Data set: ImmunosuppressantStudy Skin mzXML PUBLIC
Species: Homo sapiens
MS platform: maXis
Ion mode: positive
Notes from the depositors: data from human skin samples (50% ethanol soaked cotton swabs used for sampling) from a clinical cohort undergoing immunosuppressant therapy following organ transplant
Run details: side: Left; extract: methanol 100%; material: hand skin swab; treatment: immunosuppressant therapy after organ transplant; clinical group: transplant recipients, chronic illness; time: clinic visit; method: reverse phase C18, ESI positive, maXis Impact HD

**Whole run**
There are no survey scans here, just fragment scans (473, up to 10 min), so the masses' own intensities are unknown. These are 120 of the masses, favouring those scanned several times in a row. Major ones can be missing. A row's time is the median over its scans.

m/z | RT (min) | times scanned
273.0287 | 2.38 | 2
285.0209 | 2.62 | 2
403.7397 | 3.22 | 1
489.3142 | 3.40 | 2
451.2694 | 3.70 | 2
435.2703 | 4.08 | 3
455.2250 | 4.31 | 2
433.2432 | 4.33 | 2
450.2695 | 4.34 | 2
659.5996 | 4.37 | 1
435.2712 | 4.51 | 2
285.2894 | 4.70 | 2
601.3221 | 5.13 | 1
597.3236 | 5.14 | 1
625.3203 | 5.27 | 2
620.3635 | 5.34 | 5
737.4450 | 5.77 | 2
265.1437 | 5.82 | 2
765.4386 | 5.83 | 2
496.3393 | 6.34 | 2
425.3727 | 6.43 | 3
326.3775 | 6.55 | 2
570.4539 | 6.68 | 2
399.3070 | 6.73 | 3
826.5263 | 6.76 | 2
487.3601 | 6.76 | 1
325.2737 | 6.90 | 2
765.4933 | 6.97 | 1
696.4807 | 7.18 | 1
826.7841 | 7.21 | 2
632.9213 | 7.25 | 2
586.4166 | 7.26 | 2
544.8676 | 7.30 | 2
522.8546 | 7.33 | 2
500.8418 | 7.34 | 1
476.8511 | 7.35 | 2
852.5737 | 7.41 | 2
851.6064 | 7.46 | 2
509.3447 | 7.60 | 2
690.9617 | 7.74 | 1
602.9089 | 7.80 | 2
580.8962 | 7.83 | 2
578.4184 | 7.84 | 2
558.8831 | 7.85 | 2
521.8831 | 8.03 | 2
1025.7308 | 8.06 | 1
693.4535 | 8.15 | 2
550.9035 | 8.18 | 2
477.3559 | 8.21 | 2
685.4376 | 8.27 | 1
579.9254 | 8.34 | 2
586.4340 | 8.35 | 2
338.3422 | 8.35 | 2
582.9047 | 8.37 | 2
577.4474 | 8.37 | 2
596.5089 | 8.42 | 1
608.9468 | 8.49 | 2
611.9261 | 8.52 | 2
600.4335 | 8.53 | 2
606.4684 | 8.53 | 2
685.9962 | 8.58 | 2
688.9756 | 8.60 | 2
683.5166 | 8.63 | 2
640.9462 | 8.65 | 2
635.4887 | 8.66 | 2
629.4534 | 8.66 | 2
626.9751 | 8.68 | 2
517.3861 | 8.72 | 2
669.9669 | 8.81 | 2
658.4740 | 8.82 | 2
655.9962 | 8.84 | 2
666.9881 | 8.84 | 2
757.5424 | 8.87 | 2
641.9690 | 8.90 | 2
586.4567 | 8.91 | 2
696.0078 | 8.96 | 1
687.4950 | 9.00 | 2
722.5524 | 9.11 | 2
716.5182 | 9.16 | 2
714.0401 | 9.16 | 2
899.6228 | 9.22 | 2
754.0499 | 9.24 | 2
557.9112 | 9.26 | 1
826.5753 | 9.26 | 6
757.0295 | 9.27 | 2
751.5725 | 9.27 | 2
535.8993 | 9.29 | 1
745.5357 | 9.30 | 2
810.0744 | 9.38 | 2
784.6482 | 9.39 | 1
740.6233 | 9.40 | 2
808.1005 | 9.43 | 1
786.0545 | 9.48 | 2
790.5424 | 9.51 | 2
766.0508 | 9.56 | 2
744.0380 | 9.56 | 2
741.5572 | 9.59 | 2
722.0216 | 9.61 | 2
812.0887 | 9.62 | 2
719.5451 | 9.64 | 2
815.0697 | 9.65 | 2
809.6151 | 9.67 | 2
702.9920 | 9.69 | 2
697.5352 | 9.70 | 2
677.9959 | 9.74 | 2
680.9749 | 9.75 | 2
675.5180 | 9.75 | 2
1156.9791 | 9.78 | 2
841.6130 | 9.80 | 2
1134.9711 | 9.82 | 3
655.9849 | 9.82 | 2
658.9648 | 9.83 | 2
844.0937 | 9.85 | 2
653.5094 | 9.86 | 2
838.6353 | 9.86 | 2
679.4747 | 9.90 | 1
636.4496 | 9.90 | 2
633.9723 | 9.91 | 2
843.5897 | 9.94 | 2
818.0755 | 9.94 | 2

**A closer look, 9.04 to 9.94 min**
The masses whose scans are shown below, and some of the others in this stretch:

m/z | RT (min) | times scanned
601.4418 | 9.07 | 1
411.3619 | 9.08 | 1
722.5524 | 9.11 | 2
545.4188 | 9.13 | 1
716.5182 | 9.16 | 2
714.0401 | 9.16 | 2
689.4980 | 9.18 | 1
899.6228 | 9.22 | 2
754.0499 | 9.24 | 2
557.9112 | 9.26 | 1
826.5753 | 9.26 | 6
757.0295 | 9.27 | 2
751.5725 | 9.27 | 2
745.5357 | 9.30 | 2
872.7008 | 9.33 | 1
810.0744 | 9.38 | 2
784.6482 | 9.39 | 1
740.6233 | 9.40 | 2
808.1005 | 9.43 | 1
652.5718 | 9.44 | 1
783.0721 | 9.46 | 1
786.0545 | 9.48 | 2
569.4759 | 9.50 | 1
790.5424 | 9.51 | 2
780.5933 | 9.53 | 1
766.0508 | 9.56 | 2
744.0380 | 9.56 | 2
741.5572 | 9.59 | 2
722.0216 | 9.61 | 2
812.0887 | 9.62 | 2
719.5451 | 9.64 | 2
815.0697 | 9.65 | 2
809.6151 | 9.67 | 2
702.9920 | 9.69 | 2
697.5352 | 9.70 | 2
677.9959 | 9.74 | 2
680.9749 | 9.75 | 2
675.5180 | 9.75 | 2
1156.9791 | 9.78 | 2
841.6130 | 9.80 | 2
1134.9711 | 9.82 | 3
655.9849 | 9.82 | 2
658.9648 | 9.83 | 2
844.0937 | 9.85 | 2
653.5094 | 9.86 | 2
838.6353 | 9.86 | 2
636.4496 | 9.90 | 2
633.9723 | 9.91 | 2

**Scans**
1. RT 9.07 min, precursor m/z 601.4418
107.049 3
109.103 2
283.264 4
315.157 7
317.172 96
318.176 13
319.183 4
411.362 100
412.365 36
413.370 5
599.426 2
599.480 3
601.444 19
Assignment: Ion formula probably C37H61O6+. This scan alone may not settle the call.

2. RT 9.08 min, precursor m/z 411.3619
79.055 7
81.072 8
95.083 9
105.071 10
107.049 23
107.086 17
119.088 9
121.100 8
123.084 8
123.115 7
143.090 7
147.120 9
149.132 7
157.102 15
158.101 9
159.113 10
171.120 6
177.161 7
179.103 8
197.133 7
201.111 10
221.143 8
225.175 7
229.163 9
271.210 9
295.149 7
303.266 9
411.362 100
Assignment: Ion formula probably C29H47O+.

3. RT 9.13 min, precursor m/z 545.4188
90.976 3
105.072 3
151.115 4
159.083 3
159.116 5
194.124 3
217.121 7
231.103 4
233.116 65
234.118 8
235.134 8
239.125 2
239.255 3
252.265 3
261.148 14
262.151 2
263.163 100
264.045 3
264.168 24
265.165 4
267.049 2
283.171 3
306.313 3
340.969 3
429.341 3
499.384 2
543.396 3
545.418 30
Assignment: Ion formula probably C34H57O5+. This scan alone may not settle the call. (p = 0.79).
Peak formulas, by exact mass: 233.116 C14H17O3+; 235.134 C14H19O3+; 261.148 C16H21O3+; 263.163 C16H23O3+; 545.418 C34H57O5+ (precursor)

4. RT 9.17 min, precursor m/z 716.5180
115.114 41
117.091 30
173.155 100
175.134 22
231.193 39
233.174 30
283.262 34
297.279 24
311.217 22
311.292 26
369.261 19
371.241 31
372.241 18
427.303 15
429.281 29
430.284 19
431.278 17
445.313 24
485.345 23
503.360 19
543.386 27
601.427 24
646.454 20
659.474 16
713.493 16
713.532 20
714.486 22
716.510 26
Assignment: Low-mass fragments fit 173.155 C10H21O2+, 117.091 C6H13O2+.

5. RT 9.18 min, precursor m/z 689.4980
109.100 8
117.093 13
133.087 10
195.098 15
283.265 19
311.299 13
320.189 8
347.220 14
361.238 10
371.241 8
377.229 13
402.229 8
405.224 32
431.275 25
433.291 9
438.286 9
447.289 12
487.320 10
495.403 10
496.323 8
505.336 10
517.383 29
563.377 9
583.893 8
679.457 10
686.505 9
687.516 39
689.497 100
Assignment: Low-mass fragments fit 109.100 C8H13+.

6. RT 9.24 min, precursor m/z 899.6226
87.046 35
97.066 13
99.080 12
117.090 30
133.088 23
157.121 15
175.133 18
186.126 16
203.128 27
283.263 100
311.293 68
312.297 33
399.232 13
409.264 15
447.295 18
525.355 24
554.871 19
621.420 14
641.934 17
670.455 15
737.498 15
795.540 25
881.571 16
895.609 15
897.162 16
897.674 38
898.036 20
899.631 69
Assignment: Low-mass fragments fit 97.066 C6H9O+.

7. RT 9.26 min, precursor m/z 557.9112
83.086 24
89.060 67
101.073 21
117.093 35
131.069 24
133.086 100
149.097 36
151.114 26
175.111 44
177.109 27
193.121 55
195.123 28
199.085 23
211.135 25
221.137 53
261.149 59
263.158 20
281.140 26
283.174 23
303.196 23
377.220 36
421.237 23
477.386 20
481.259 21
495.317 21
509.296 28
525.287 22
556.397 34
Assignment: Low-mass fragments fit 149.097 C10H13O+, 89.060 C4H9O2+, 83.086 C6H11+.

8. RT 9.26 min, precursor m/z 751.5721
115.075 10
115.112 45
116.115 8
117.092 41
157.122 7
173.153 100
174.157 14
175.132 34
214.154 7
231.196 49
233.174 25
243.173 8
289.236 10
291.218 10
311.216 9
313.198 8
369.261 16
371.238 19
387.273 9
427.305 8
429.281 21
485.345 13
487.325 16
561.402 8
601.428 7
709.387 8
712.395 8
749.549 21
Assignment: Ranked ion formulas (unconfirmed): C44H79O9+, score 0.63. If right, neutral C44H78O9, [M+H]+. Under C44H79O9+: assigned product ions: 601.428 C33H61O9+, 561.402 C30H57O9+, 487.325 C26H47O8+, 485.345 C27H49O7+, 427.305 C24H43O6+, 387.273 C21H39O6+, 371.238 C27H31O+, 369.261 C21H37O5+, 291.218 C15H31O5+, 289.236 C16H33O4+, 243.173 C17H23O+, 233.174 C12H25O4+, 231.196 C13H27O3+, 175.132 C9H19O3+, 173.153 C10H21O2+, 157.122 C9H17O2+, 117.092 C6H13O2+, 115.112 C7H15O+, 115.075 C6H11O2+.

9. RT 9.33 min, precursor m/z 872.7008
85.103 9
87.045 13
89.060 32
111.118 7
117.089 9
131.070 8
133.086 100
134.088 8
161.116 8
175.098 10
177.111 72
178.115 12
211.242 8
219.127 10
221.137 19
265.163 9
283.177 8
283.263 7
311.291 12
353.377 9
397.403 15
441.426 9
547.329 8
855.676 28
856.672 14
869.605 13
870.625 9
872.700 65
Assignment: Ion formula probably C46H98NO13+. (p = 0.51).
Peak formulas, by exact mass: 111.118 C8H15+; 131.070 C6H11O3+; 175.098 C8H15O4+; 211.242 C15H31+; 265.163 C12H25O6+; 353.377 C24H49O+; 397.403 C26H53O2+; 855.676 C46H95O13+ loss of NH3; 856.672 C45H94NO13+ loss of CH4; 872.700 C46H98NO13+ (precursor)

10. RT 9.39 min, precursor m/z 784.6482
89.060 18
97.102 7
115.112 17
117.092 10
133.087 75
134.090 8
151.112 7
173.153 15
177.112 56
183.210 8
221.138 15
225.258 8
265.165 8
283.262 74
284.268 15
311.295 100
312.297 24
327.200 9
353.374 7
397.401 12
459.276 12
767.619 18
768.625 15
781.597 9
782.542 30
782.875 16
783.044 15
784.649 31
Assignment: Ion formula probably C42H90NO11+. This scan alone may not settle the call. (p = 0.73).
Candidates for C42H86O11 [M+NH4]+, with the chance of each: 0.09 CCCCCCCCCCCCCCCCOCCOCCOCCOCCOCCOCCOCCOCCOCCOCCOCCCCCC; 0.05 CCCCCCCCCCCCCCCCCCCCCCOCCOCCOCCOCCOCCOCCOCCOCCOCCOCCO; 0.04 CCCCCCCCCCCCOCCOCCOCCOCCOCCOCCOCCOCCOCCOCCOCCCCCCCCCC; 0.82 not listed
Peak formulas, by exact mass: 97.102 C7H13+; 115.112 C7H15O+; 117.092 C6H13O2+; 151.112 C10H15O+; 173.153 C10H21O2+; 183.210 C13H27+; 225.258 C16H33+; 265.165 C12H25O6+; 311.295 C20H39O2+; 327.200 C14H31O8+; 784.649 C42H90NO11+ (precursor)

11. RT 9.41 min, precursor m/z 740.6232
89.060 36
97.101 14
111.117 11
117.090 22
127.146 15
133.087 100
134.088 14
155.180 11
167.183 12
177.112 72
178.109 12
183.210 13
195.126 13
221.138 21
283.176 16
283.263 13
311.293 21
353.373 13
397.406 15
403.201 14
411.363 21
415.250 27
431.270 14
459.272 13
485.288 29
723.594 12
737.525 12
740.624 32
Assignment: Ion formula probably C40H86NO10+.

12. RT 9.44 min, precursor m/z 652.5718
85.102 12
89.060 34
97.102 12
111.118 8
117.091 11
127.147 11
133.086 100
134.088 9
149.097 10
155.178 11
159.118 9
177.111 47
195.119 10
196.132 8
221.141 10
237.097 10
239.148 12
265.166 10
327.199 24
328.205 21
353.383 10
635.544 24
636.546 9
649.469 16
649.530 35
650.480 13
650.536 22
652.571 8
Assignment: Ion formula probably C36H78NO8+. (p = 0.64).
Peak formulas, by exact mass: 85.102 C6H13+; 97.102 C7H13+; 117.091 C6H13O2+; 149.097 C10H13O+; 237.097 C9H17O7+; 239.148 C10H23O6+; 265.166 C12H25O6+; 635.544 C36H75O8+ loss of NH3; 652.571 C36H78NO8+ (precursor)

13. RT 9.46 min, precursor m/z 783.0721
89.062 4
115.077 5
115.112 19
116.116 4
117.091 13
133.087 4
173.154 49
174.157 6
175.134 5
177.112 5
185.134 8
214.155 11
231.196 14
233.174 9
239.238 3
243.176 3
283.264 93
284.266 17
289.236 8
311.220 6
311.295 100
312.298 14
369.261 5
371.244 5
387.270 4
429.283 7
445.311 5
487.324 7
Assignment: Low-mass fragments fit 173.154 C10H21O2+, 117.091 C6H13O2+, 115.112 C7H15O+.

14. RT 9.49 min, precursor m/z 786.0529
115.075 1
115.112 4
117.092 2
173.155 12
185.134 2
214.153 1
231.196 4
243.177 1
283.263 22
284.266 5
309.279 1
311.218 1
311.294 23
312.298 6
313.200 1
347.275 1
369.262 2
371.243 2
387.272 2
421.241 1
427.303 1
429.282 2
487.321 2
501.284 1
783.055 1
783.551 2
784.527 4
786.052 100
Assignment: Low-mass fragments fit 173.155 C10H21O2+, 117.092 C6H13O2+, 115.112 C7H15O+.

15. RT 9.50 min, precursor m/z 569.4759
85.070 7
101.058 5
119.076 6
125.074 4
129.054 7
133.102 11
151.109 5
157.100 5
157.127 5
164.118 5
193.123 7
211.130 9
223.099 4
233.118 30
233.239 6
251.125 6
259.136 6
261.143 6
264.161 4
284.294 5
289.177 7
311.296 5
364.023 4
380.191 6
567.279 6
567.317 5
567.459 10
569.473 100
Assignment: Low-mass fragments fit 164.118 C9H14N3+, 157.100 C12H13+.

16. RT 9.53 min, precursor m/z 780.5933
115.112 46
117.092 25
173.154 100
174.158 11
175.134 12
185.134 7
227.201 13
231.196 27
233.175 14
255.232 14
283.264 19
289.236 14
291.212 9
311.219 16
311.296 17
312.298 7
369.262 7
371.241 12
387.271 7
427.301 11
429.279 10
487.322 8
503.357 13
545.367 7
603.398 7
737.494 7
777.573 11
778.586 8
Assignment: Low-mass fragments fit 173.154 C10H21O2+, 117.092 C6H13O2+, 115.112 C7H15O+.

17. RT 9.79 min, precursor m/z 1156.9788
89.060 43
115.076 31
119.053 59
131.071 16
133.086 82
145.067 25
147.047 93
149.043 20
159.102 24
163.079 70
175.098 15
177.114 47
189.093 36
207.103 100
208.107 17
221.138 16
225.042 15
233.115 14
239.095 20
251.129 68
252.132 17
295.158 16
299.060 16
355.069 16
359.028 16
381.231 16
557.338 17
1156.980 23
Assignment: Low-mass fragments fit 131.071 C6H11O3+, 115.076 C6H11O2+, 89.060 C4H9O2+.

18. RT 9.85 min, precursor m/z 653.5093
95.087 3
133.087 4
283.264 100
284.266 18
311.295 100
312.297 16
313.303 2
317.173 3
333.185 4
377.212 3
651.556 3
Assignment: Ion formula probably C37H74KO6+. Another ion of the same compound would help confirm this. (p = 0.50).
Peak formulas, by exact mass: 311.295 C20H39O2+

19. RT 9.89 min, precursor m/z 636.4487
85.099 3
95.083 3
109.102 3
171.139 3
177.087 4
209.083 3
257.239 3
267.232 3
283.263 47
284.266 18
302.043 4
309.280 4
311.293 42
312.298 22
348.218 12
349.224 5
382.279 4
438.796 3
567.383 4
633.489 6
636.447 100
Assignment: Low-mass fragments fit 171.139 C10H19O2+, 109.102 C8H13+.

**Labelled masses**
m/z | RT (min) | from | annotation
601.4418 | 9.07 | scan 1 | tentatively C37H61O6+
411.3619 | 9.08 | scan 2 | tentatively C29H47O+
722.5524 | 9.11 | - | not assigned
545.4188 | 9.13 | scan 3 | tentatively C34H57O5+
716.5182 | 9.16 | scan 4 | not assigned
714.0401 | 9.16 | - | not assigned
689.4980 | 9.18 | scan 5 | not assigned
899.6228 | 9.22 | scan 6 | not assigned
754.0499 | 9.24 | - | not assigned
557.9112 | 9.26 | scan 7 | not assigned
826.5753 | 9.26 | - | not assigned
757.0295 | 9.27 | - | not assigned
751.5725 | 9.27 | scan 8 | not assigned
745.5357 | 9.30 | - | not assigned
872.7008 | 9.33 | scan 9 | tentatively C46H98NO13+
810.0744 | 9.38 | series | likely an ethoxylated polymer, in a series with steps of C2H4O
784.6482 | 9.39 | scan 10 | tentatively C42H90NO11+
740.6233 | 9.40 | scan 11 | tentatively C40H86NO10+
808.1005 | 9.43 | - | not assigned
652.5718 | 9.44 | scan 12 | tentatively C36H78NO8+
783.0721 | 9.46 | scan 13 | not assigned
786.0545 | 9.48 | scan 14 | not assigned
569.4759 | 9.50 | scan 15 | not assigned
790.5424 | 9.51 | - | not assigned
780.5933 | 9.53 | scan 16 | not assigned
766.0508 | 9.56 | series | likely an ethoxylated polymer, in a series with steps of C2H4O
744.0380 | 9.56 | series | likely an ethoxylated polymer, in a series with steps of C2H4O
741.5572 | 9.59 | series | likely an ethoxylated polymer, in a series with steps of C2H4O
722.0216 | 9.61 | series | likely an ethoxylated polymer, in a series with steps of C2H4O
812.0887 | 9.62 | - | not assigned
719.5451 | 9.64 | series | likely an ethoxylated polymer, in a series with steps of C2H4O
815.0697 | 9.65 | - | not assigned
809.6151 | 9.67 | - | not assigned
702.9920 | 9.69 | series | likely an ethoxylated polymer, in a series with steps of C2H4O
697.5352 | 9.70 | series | likely an ethoxylated polymer, in a series with steps of C2H4O
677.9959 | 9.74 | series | likely an ethoxylated polymer, in a series with steps of C2H4O
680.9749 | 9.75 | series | likely an ethoxylated polymer, in a series with steps of C2H4O
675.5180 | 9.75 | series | likely an ethoxylated polymer, in a series with steps of C2H4O
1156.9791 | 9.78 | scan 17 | not assigned
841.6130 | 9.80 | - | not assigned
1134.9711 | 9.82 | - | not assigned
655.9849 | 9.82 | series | likely an ethoxylated polymer, in a series with steps of C2H4O
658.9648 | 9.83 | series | likely an ethoxylated polymer, in a series with steps of C2H4O
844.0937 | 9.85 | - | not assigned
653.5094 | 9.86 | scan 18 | tentatively C37H74KO6+, in a PEG-type series, so probably a contaminant
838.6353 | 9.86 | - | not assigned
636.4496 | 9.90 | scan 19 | not assigned
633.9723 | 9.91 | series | likely an ethoxylated polymer, in a series with steps of C2H4O